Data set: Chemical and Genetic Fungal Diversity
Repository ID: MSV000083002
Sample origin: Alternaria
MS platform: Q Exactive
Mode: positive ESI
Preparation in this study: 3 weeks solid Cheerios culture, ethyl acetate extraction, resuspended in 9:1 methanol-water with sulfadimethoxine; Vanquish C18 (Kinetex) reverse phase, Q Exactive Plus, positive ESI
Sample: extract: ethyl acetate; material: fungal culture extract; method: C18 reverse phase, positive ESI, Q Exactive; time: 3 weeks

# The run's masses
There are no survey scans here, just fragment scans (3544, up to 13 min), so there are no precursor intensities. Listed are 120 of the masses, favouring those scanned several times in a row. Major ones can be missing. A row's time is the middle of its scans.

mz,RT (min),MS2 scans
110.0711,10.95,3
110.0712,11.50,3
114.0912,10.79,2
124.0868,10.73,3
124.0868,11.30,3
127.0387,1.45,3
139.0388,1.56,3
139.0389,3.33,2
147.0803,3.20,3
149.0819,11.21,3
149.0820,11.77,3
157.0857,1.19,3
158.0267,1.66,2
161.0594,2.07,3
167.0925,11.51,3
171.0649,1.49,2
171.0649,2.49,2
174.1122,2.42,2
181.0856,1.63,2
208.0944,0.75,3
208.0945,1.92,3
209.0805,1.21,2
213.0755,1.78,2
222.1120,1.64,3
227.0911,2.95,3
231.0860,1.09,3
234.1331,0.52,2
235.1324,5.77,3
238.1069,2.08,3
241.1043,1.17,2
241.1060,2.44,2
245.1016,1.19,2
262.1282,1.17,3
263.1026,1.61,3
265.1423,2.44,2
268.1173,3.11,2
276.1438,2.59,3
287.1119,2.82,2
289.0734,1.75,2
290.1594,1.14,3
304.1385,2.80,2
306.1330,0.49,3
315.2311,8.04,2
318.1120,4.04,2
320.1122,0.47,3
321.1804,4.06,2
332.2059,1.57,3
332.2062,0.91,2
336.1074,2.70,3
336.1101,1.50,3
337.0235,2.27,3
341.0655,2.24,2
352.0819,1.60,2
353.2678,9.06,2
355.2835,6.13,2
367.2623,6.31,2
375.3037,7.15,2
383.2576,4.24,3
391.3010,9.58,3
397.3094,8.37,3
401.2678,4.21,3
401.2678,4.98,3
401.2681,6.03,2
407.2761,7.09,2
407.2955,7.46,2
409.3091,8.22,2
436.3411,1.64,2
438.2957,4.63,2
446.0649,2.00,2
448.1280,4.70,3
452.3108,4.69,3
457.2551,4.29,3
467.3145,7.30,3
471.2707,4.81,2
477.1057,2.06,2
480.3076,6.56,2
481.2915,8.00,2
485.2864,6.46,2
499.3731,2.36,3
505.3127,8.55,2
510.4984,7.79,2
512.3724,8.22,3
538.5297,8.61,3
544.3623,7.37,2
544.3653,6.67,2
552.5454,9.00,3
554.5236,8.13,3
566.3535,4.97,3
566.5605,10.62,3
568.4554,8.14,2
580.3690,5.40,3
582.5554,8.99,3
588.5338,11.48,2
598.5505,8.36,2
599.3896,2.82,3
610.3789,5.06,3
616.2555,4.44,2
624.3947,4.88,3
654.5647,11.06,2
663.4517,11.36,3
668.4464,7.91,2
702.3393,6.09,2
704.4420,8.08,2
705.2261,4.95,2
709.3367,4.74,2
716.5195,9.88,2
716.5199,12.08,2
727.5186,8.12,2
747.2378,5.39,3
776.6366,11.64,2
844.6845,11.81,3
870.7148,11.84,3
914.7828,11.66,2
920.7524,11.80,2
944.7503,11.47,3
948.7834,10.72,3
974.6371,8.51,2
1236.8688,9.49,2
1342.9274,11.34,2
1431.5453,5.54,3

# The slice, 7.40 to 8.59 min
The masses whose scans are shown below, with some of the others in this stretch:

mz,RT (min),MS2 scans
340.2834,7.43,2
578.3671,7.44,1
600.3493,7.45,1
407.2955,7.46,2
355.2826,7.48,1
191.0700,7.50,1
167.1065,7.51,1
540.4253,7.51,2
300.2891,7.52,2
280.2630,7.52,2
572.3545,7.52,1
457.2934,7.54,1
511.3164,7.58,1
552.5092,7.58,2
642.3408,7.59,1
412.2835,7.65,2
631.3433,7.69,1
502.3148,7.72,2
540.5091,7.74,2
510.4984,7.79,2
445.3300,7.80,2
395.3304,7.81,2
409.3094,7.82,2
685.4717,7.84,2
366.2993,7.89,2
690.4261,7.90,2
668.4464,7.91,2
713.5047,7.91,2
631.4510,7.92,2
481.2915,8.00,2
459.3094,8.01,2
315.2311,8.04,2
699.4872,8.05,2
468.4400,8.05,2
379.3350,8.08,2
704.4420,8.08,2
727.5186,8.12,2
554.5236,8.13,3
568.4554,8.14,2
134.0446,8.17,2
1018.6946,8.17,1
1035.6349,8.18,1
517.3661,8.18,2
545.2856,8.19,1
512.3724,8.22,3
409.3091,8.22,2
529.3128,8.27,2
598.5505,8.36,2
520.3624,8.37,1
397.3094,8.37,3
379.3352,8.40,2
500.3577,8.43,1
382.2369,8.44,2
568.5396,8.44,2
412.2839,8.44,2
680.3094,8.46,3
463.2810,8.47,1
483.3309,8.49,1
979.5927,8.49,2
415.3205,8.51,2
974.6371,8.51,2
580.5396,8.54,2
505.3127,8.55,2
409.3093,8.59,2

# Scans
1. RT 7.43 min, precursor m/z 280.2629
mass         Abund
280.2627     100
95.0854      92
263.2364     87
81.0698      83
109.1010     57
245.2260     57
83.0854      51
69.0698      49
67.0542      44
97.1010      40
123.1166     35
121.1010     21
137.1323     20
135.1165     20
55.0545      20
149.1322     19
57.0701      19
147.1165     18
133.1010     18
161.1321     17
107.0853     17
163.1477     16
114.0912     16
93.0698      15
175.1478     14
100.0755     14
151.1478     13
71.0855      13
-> A weak lead: FA 18:2 amide, C18H33NO, [M+H]+. Estimated probability 0.66.
Peak formulas, by exact mass:
- m/z 55.0545 C4H7+
- m/z 57.0701 C4H9+
- m/z 67.0542 C5H7+
- m/z 69.0698 C5H9+
- m/z 71.0855 C5H11+
- m/z 81.0698 C6H9+ (C12H25NO lost)
- m/z 83.0854 C6H11+ (C12H23NO lost)
- m/z 93.0698 C7H9+ (C11H25NO lost)
- m/z 95.0854 C7H11+ (C11H23NO lost)
- m/z 97.1010 C7H13+ (C11H21NO lost)
- m/z 100.0755 C5H10NO+ (C13H24 lost)
- m/z 107.0853 C8H11+ (C10H23NO lost)
- m/z 109.1010 C8H13+ (C10H21NO lost)
- m/z 114.0912 C6H12NO+ (C12H22 lost)
- m/z 123.1166 C9H15+ (C9H19NO lost)
- m/z 133.1010 C10H13+
- m/z 135.1165 C10H15+ (C8H19NO lost)
- m/z 137.1323 C10H17+ (C8H17NO lost)
- m/z 147.1165 C11H15+
- m/z 149.1322 C11H17+ (C7H17NO lost)
- m/z 151.1478 C11H19+ (C7H15NO lost)
- m/z 163.1477 C12H19+ (C6H15NO lost)
- m/z 245.2260 C18H29+ (H2O + NH3 lost)
- m/z 263.2364 C18H31O+ (NH3 lost)
- m/z 280.2627 C18H34NO+ precursor

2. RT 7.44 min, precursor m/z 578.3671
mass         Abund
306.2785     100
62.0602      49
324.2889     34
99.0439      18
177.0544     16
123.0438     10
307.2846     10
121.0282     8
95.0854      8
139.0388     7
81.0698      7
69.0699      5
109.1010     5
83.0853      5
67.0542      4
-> Tentative composition C32H52NO8+. Another ion of the same compound would help confirm this. Estimated probability 0.80.
Peak formulas, by exact mass:
- m/z 62.0602 C2H8NO+
- m/z 67.0542 C5H7+
- m/z 69.0699 C5H9+
- m/z 81.0698 C6H9+
- m/z 83.0853 C6H11+
- m/z 95.0854 C7H11+
- m/z 99.0439 C5H7O2+
- m/z 109.1010 C8H13+
- m/z 121.0282 C7H5O2+
- m/z 123.0438 C7H7O2+
- m/z 139.0388 C7H7O3+
- m/z 177.0544 C10H9O3+
- m/z 306.2785 C20H36NO+
- m/z 324.2889 C20H38NO2+

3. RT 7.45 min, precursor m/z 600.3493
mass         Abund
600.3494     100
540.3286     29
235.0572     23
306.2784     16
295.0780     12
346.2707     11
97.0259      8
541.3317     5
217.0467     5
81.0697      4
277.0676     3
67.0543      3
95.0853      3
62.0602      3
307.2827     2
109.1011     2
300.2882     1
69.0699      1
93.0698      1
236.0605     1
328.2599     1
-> Tentative composition C32H51NNaO8+. Estimated probability 0.81.
Peak formulas, by exact mass:
- m/z 62.0602 C2H8NO+
- m/z 67.0543 C5H7+
- m/z 69.0699 C5H9+
- m/z 81.0697 C6H9+
- m/z 93.0698 C7H9+
- m/z 95.0853 C7H11+
- m/z 97.0259 C3H6NaO2+
- m/z 109.1011 C8H13+
- m/z 217.0467 C10H10NaO4+
- m/z 235.0572 C10H12NaO5+
- m/z 277.0676 C12H14NaO6+
- m/z 295.0780 C12H16NaO7+
- m/z 300.2882 C18H38NO2+
- m/z 306.2784 C20H36NO+
- m/z 328.2599 C20H35NNaO+
- m/z 346.2707 C20H37NNaO2+
- m/z 540.3286 C30H47NNaO6+ (C2H4O2 lost)
- m/z 600.3494 C32H51NNaO8+ precursor

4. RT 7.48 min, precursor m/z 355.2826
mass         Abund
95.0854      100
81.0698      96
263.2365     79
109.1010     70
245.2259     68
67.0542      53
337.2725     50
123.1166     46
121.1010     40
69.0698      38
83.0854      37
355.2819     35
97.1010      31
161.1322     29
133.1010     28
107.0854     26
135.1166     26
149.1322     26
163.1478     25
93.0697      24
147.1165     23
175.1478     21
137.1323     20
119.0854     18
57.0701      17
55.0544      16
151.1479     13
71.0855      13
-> Ion C21H39O4+, likely [M+H]+ of C21H38O4; structure open. Estimated probability 0.97.
Peak formulas, by exact mass:
- m/z 55.0544 C4H7+
- m/z 57.0701 C4H9+
- m/z 67.0542 C5H7+
- m/z 69.0698 C5H9+
- m/z 71.0855 C5H11+
- m/z 81.0698 C6H9+
- m/z 83.0854 C6H11+
- m/z 93.0697 C7H9+
- m/z 95.0854 C7H11+
- m/z 97.1010 C7H13+
- m/z 107.0854 C8H11+
- m/z 109.1010 C8H13+
- m/z 119.0854 C9H11+
- m/z 123.1166 C9H15+
- m/z 133.1010 C10H13+
- m/z 135.1166 C10H15+
- m/z 137.1323 C10H17+
- m/z 147.1165 C11H15+
- m/z 149.1322 C11H17+
- m/z 151.1479 C11H19+
- m/z 161.1322 C12H17+
- m/z 163.1478 C12H19+ (C9H20O4 lost)
- m/z 175.1478 C13H19+
- m/z 245.2259 C18H29+
- m/z 263.2365 C18H31O+ (C3H8O3 lost)
- m/z 337.2725 C21H37O3+ (H2O lost)
- m/z 355.2819 C21H39O4+ precursor

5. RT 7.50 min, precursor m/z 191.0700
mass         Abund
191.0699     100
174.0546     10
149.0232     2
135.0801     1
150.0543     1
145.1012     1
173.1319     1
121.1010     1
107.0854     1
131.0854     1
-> Ion formula C11H11O3+; adduct and structure open. Possibly formed in the source.

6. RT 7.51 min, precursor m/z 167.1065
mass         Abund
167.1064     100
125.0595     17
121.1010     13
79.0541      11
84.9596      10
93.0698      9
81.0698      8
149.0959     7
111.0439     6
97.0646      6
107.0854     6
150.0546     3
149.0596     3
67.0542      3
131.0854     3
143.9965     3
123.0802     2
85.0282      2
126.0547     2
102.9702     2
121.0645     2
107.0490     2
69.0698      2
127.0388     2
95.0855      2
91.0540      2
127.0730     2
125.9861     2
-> Ion C10H15O2+, likely [M+H]+ of C10H14O2; structure open. Estimated probability 0.74.
Ranked candidates for C10H14O2 [M+H]+:
- Perillic acid, C=C(C)C1CC=C(C(=O)O)CC1 (0.20)
- myrtenic acid, CC1(C)C2CC=C(C(=O)O)C1C2 (0.06)
- something else (0.74)
Peak formulas, by exact mass:
- m/z 67.0542 C5H7+ (C5H8O2 lost)
- m/z 69.0698 C5H9+ (C5H6O2 lost)
- m/z 79.0541 C6H7+ (C4H8O2 lost)
- m/z 81.0698 C6H9+ (C4H6O2 lost)
- m/z 85.0282 C4H5O2+ (C6H10 lost)
- m/z 91.0540 C7H7+ (C3H8O2 lost)
- m/z 93.0698 C7H9+ (C3H6O2 lost)
- m/z 95.0855 C7H11+ (C3H4O2 lost)
- m/z 97.0646 C6H9O+ (C4H6O lost)
- m/z 107.0490 C7H7O+ (C3H8O lost)
- m/z 107.0854 C8H11+ (C2H4O2 lost)
- m/z 111.0439 C6H7O2+ (C4H8 lost)
- m/z 121.0645 C8H9O+ (C2H6O lost)
- m/z 123.0802 C8H11O+ (C2H4O lost)
- m/z 125.0595 C7H9O2+ (C3H6 lost)
- m/z 131.0854 C10H11+ (2 H2O lost)
- m/z 149.0959 C10H13O+ (H2O lost)
- m/z 167.1064 C10H15O2+ precursor

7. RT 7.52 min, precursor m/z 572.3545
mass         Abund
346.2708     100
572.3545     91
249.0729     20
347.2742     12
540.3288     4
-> Tentative composition C31H51NNaO7+. Another ion of the same compound would help confirm this. Estimated probability 0.51.
Peak formulas, by exact mass:
- m/z 249.0729 C11H14NaO5+
- m/z 346.2708 C20H37NNaO2+
- m/z 540.3288 C30H47NNaO6+ (CH4O lost)
- m/z 572.3545 C31H51NNaO7+ precursor

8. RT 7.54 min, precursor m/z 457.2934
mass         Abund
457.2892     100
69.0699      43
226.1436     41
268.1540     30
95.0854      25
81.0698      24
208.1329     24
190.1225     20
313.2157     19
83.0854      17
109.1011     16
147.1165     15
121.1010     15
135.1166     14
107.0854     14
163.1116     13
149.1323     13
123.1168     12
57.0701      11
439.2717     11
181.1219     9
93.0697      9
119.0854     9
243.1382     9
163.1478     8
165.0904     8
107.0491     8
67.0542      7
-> Low-mass fragments fit 163.1478 C12H19+, 163.1116 C11H15O+, 149.1323 C11H17+, 147.1165 C11H15+, 135.1166 C10H15+, 123.1168 C9H15+, 119.0854 C9H11+, 109.1011 C8H13+, 107.0854 C8H11+, 107.0491 C7H7O+, 95.0854 C7H11+, 93.0697 C7H9+, 83.0854 C6H11+, 81.0698 C6H9+, 69.0699 C5H9+, 67.0542 C5H7+, 57.0701 C4H9+.

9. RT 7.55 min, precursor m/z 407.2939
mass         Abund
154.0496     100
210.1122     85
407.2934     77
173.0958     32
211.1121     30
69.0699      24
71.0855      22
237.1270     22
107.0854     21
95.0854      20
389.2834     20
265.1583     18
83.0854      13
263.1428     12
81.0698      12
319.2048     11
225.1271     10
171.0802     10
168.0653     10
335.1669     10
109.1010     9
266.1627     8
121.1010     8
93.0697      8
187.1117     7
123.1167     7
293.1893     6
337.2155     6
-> Tentative composition C28H39O2+. Another ion of the same compound would help confirm this. Estimated probability 0.83.
Peak formulas, by exact mass:
- m/z 69.0699 C5H9+
- m/z 71.0855 C5H11+
- m/z 81.0698 C6H9+
- m/z 83.0854 C6H11+
- m/z 93.0697 C7H9+
- m/z 95.0854 C7H11+
- m/z 107.0854 C8H11+
- m/z 109.1010 C8H13+
- m/z 123.1167 C9H15+
- m/z 171.0802 C12H11O+
- m/z 173.0958 C12H13O+
- m/z 187.1117 C13H15O+
- m/z 211.1121 C15H15O+ (C13H24O lost)
- m/z 225.1271 C16H17O+ (C12H22O lost)
- m/z 237.1270 C17H17O+ (C11H22O lost)
- m/z 263.1428 C19H19O+ (C9H20O lost)
- m/z 265.1583 C19H21O+ (C9H18O lost)
- m/z 293.1893 C21H25O+ (C7H14O lost)
- m/z 319.2048 C23H27O+ (C5H12O lost)
- m/z 337.2155 C23H29O2+ (C5H10 lost)
- m/z 389.2834 C28H37O+ (H2O lost)
- m/z 407.2934 C28H39O2+ precursor

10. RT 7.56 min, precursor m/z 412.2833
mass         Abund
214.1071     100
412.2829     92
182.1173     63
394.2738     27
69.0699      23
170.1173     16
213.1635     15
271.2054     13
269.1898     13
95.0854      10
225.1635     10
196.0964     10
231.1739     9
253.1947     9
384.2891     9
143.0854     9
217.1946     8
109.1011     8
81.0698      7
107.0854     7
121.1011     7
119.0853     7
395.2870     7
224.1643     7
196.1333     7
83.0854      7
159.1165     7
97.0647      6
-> Ion formula C26H38NO3+; adduct and structure open. Estimated probability 0.99.
Peak formulas, by exact mass:
- m/z 69.0699 C5H9+
- m/z 81.0698 C6H9+
- m/z 83.0854 C6H11+
- m/z 95.0854 C7H11+
- m/z 97.0647 C6H9O+
- m/z 107.0854 C8H11+
- m/z 109.1011 C8H13+
- m/z 119.0853 C9H11+
- m/z 143.0854 C11H11+
- m/z 159.1165 C12H15+
- m/z 170.1173 C9H16NO2+
- m/z 182.1173 C10H16NO2+
- m/z 196.0964 C10H14NO3+
- m/z 196.1333 C11H18NO2+
- m/z 213.1635 C16H21+ (C10H17NO3 lost)
- m/z 217.1946 C16H25+ (C10H13NO3 lost)
- m/z 224.1643 C13H22NO2+ (C13H16O lost)
- m/z 225.1635 C17H21+ (C9H17NO3 lost)
- m/z 231.1739 C16H23O+ (C10H15NO2 lost)
- m/z 253.1947 C19H25+ (C7H13NO3 lost)
- m/z 269.1898 C19H25O+ (C7H13NO2 lost)
- m/z 271.2054 C19H27O+ (C7H11NO2 lost)
- m/z 384.2891 C25H38NO2+ (CO lost)
- m/z 394.2738 C26H36NO2+ (H2O lost)
- m/z 412.2829 C26H38NO3+ precursor

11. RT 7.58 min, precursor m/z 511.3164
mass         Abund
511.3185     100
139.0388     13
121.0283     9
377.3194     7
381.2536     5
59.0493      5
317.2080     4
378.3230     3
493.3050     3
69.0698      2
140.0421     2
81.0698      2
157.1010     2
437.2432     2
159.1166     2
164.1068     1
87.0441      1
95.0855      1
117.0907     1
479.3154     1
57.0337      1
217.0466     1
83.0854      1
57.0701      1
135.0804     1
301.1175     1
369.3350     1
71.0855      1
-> Neutral losses: H2O to 493.3050. Ranked ion formulas (unconfirmed): C30H43N2O5+, score 0.57. If C30H43N2O5+: peaks explained: 493.3050 C30H41N2O4+, 437.2432 C26H33N2O4+, 381.2536 C24H33N2O2+, 377.3194 C28H41+, 301.1175 C16H17N2O4+, 164.1068 C10H14NO+, 159.1166 C12H15+, 157.1010 C12H13+, 139.0388 C7H7O3+, 135.0804 C9H11O+, 121.0283 C7H5O2+, 117.0907 C6H13O2+, 95.0855 C7H11+, 87.0441 C4H7O2+, 83.0854 C6H11+, 81.0698 C6H9+, 71.0855 C5H11+, 69.0698 C5H9+, 59.0493 C3H7O+, 57.0701 C4H9+, 57.0337 C3H5O+.

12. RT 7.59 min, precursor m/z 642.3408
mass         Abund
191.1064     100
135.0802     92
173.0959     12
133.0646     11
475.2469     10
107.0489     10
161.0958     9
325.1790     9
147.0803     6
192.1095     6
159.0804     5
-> Likely CC(C)(c1ccc(OCC(O)COc2ccc(C(C)(C)c3ccc(OCC4CO4)cc3)cc2)cc1)c1ccc(OCC2CO2)cc1 (C39H44O7, [M+NH4]+). Estimated probability 0.70.
Ranked candidates for C39H44O7 [M+NH4]+:
- CC(C)(c1ccc(OCC(O)COc2ccc(C(C)(C)c3ccc(OCC4CO4)cc3)cc2)cc1)c1ccc(OCC2CO2)cc1 (0.70)
- something else (0.30)
Peak formulas, by exact mass:
- m/z 107.0489 C7H7O+
- m/z 133.0646 C9H9O+
- m/z 135.0802 C9H11O+
- m/z 147.0803 C10H11O+
- m/z 159.0804 C11H11O+
- m/z 161.0958 C11H13O+
- m/z 173.0959 C12H13O+
- m/z 191.1064 C12H15O2+
- m/z 325.1790 C21H25O3+
- m/z 475.2469 C30H35O5+ (C9H13NO2 lost)

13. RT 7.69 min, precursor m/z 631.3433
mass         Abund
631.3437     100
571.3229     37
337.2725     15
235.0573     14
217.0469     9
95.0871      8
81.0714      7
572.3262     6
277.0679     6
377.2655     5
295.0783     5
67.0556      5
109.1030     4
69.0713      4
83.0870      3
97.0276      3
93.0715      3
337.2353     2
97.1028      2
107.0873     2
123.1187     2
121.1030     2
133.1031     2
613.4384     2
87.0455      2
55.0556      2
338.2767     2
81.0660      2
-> Ion formula C33H52NaO10+; adduct and structure open. Estimated probability 0.98.
Peak formulas, by exact mass:
- m/z 97.0276 C5H5O2+
- m/z 217.0469 C10H10NaO4+
- m/z 235.0573 C10H12NaO5+
- m/z 277.0679 C12H14NaO6+
- m/z 295.0783 C12H16NaO7+
- m/z 337.2353 C18H34NaO4+
- m/z 337.2725 C21H37O3+
- m/z 377.2655 C21H38NaO4+
- m/z 571.3229 C31H48NaO8+ (C2H4O2 lost)
- m/z 631.3437 C33H52NaO10+ precursor

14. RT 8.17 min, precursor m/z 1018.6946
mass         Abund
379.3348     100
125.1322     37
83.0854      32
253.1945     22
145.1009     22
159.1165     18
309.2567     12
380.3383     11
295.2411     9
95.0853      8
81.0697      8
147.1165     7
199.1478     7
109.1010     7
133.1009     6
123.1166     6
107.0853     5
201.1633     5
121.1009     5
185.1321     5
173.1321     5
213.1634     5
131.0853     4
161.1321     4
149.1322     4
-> Low-mass fragments fit 159.1165 C12H15+, 147.1165 C11H15+, 145.1009 C11H13+, 133.1009 C10H13+, 125.1322 C9H17+, 123.1166 C9H15+, 109.1010 C8H13+, 107.0853 C8H11+, 95.0853 C7H11+, 83.0854 C6H11+, 81.0697 C6H9+.

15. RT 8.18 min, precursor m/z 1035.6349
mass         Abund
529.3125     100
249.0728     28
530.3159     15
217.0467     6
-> Tentative composition C58H92NaO14+. Much of the strong signal is not assigned to this ion.

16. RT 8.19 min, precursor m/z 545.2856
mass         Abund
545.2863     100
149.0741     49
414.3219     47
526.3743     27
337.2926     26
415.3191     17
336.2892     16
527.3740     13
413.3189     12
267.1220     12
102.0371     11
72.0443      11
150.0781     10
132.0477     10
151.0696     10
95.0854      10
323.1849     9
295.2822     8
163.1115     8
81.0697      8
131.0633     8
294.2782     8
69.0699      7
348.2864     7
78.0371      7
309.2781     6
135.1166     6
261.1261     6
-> Tentative composition C29H46KO7+. Another ion of the same compound would help confirm this.

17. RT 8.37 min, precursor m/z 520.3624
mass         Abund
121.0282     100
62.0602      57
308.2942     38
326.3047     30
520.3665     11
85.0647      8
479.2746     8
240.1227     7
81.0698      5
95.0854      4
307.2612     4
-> Tentative composition C30H50NO6+. Estimated probability 0.79.
Peak formulas, by exact mass:
- m/z 62.0602 C2H8NO+
- m/z 81.0698 C6H9+
- m/z 85.0647 C5H9O+
- m/z 95.0854 C7H11+
- m/z 121.0282 C7H5O2+
- m/z 240.1227 C12H18NO4+
- m/z 308.2942 C20H38NO+
- m/z 326.3047 C20H40NO2+ (C10H10O4 lost)
- m/z 520.3665 C30H50NO6+ precursor

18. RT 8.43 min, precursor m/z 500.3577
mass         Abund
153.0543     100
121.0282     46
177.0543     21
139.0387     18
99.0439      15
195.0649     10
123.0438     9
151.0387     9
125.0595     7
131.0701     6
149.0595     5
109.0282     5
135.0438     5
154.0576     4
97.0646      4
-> Ion C27H50NO7+, likely [M+NH4]+ of C27H46O7; structure open. Estimated probability 0.93.
Peak formulas, by exact mass:
- m/z 97.0646 C6H9O+
- m/z 99.0439 C5H7O2+
- m/z 109.0282 C6H5O2+
- m/z 121.0282 C7H5O2+
- m/z 123.0438 C7H7O2+
- m/z 125.0595 C7H9O2+
- m/z 131.0701 C6H11O3+
- m/z 135.0438 C8H7O2+
- m/z 139.0387 C7H7O3+
- m/z 149.0595 C9H9O2+
- m/z 151.0387 C8H7O3+
- m/z 153.0543 C8H9O3+
- m/z 177.0543 C10H9O3+
- m/z 195.0649 C10H11O4+

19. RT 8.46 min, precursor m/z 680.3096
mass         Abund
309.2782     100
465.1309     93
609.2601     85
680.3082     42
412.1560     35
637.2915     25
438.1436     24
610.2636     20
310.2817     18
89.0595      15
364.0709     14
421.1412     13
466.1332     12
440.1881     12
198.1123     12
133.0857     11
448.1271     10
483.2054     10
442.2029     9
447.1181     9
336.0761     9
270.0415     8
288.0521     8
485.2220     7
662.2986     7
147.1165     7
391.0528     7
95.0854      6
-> Low-mass fragments fit 147.1165 C11H15+, 133.0857 C6H13O3+, 95.0854 C7H11+, 89.0595 C4H9O2+.

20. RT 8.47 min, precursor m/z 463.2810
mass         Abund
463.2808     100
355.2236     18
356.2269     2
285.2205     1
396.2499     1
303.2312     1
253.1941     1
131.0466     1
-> Ion C28H40NaO4+, likely [M+Na]+ of C28H40O4; structure open. Estimated probability 0.82.
Ranked candidates for C28H40O4 [M+Na]+:
- Jiangxienone, CC(C)C(C)C=CC(C)C1CCC2C(=CC(=O)OC3(C)CCC=CC3=O)C(=O)CCC21C (0.43)
- something else (0.57)
Peak formulas, by exact mass:
- m/z 131.0466 C7H8NaO+
- m/z 253.1941 C19H25+
- m/z 285.2205 C20H29O+ (C8H11NaO3 lost)
- m/z 303.2312 C20H31O2+ (C8H9NaO2 lost)
- m/z 355.2236 C21H32NaO3+ (C7H8O lost)
- m/z 463.2808 C28H40NaO4+ precursor

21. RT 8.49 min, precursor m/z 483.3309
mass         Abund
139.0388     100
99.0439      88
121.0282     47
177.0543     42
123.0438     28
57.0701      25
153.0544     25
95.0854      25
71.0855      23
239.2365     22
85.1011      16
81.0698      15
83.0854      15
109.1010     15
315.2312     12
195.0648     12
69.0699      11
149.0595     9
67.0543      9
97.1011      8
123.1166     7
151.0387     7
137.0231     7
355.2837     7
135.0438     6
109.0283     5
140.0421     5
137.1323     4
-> Comes out with scan 18, and together they fit one molecule, C27H46O7, as [M+NH4]+ there and [M+H]+ here. So this ion is probably C27H47O7+.
Peak formulas, by exact mass:
- m/z 57.0701 C4H9+
- m/z 67.0543 C5H7+
- m/z 69.0699 C5H9+
- m/z 71.0855 C5H11+
- m/z 81.0698 C6H9+
- m/z 83.0854 C6H11+
- m/z 85.1011 C6H13+
- m/z 95.0854 C7H11+
- m/z 97.1011 C7H13+
- m/z 99.0439 C5H7O2+
- m/z 109.0283 C6H5O2+
- m/z 109.1010 C8H13+
- m/z 121.0282 C7H5O2+
- m/z 123.0438 C7H7O2+
- m/z 123.1166 C9H15+
- m/z 135.0438 C8H7O2+
- m/z 137.0231 C7H5O3+
- m/z 137.1323 C10H17+
- m/z 139.0388 C7H7O3+
- m/z 149.0595 C9H9O2+
- m/z 151.0387 C8H7O3+
- m/z 153.0544 C8H9O3+
- m/z 177.0543 C10H9O3+
- m/z 195.0648 C10H11O4+
- m/z 239.2365 C16H31O+
- m/z 355.2837 C21H39O4+ (C6H8O3 lost)

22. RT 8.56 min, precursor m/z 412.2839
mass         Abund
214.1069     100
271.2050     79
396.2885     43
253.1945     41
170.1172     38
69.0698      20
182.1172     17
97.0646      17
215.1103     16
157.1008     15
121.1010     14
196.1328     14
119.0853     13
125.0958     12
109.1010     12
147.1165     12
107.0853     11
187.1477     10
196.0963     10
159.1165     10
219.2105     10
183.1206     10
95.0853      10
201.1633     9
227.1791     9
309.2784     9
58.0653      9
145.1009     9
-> Ion C26H38NO3+, likely [M+H]+ of C26H37NO3; structure open. Estimated probability 0.76.
Peak formulas, by exact mass:
- m/z 58.0653 C3H8N+
- m/z 69.0698 C5H9+
- m/z 95.0853 C7H11+
- m/z 97.0646 C6H9O+
- m/z 107.0853 C8H11+
- m/z 109.1010 C8H13+
- m/z 119.0853 C9H11+
- m/z 125.0958 C8H13O+
- m/z 145.1009 C11H13+
- m/z 147.1165 C11H15+
- m/z 157.1008 C12H13+
- m/z 159.1165 C12H15+
- m/z 170.1172 C9H16NO2+
- m/z 182.1172 C10H16NO2+
- m/z 187.1477 C14H19+
- m/z 196.0963 C10H14NO3+
- m/z 196.1328 C11H18NO2+
- m/z 201.1633 C15H21+
- m/z 219.2105 C16H27+ (C10H11NO3 lost)
- m/z 227.1791 C17H23+ (C9H15NO3 lost)
- m/z 253.1945 C19H25+ (C7H13NO3 lost)
- m/z 271.2050 C19H27O+ (C7H11NO2 lost)

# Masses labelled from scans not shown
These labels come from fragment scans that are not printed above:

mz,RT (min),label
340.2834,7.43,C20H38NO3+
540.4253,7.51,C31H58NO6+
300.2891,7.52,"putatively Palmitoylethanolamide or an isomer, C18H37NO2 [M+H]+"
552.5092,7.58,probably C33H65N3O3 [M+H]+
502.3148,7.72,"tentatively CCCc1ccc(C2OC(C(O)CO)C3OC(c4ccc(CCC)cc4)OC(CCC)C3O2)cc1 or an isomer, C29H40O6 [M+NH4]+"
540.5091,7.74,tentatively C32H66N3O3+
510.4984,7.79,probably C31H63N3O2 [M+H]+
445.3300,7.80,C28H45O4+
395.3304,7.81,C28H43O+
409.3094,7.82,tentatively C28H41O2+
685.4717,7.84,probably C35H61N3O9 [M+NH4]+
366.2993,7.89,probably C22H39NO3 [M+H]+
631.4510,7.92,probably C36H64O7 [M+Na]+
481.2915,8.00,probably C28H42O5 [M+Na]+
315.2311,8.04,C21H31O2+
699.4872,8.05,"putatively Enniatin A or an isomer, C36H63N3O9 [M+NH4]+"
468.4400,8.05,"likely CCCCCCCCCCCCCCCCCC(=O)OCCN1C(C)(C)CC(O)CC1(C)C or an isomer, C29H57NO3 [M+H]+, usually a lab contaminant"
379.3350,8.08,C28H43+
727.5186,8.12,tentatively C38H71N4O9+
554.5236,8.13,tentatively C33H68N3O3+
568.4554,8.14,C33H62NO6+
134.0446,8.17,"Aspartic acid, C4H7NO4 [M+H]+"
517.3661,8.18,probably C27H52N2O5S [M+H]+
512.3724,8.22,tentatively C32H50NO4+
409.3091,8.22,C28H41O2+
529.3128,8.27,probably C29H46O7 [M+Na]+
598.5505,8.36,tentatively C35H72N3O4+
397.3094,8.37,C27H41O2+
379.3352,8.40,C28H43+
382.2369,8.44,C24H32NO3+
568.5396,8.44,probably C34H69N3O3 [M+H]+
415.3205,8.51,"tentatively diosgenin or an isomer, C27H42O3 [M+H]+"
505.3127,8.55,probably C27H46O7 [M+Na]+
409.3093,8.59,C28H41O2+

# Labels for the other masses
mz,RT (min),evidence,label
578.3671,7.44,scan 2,tentatively C32H52NO8+
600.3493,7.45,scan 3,tentatively C32H51NNaO8+
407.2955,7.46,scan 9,tentatively C28H39O2+
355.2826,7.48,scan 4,probably C21H38O4 [M+H]+
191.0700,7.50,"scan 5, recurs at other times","probably C11H11O3+ (perhaps background, or a peak's tail)"
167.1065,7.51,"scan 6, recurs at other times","probably C10H14O2 [M+H]+ (perhaps background, or a peak's tail)"
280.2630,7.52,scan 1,"tentatively FA 18:2 amide, C18H33NO [M+H]+"
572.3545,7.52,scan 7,tentatively C31H51NNaO7+
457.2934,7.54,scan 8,not assigned
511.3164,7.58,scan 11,not assigned
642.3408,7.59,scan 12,"likely CC(C)(c1ccc(OCC(O)COc2ccc(C(C)(C)c3ccc(OCC4CO4)cc3)cc2)cc1)c1ccc(OCC2CO2)cc1, C39H44O7 [M+NH4]+, usually a lab contaminant"
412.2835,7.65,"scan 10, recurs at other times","C26H38NO3+ (perhaps background, or a peak's tail)"
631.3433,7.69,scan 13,C33H52NaO10+
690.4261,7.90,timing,probably [M+Na]+ of the molecule that gives 685.4717 (C35H61N3O9)
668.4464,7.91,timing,probably [M+H]+ of the molecule that gives 685.4717 (C35H61N3O9)
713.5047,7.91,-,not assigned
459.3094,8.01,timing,probably [M+H]+ of the molecule that gives 481.2915 (C28H42O5)
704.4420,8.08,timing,probably [M+Na]+ of the molecule that gives 699.4872 (putatively Enniatin A or an isomer)
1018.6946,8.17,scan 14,not assigned
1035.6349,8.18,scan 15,tentatively C58H92NaO14+ (the spectrum may be mixed)
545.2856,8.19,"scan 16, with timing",probably [M+K]+ of the molecule that gives 529.3128 (C29H46O7)
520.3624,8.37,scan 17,tentatively C30H50NO6+
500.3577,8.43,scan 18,probably C27H46O7 [M+NH4]+
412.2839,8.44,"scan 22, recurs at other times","probably C26H37NO3 [M+H]+ (perhaps background, or a peak's tail)"
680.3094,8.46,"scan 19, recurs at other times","not assigned (perhaps background, or a peak's tail)"
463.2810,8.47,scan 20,probably C28H40O4 [M+Na]+
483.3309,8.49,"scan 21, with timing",probably [M+H]+ of the molecule that gives 500.3577 (C27H46O7)
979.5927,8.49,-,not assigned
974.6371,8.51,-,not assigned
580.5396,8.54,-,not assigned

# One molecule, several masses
- At 7.84 min, 3 masses probably come from one molecule, C35H61N3O9: 685.4717 [M+NH4]+, 668.4464 [M+H]+ and 690.4261 [M+Na]+.
- At 8.00 min, 2 masses probably come from one molecule, C28H42O5: 481.2915 [M+Na]+ and 459.3094 [M+H]+.
- At 8.05 min, 2 masses probably come from one molecule, putatively Enniatin A or an isomer (C36H63N3O9): 699.4872 [M+NH4]+ and 704.4420 [M+Na]+.
- At 8.27 min, 2 masses probably come from one molecule, C29H46O7: 529.3128 [M+Na]+ and 545.2856 [M+K]+.
- At 8.43 min, 2 masses probably come from one molecule, C27H46O7: 500.3577 [M+NH4]+ and 483.3309 [M+H]+.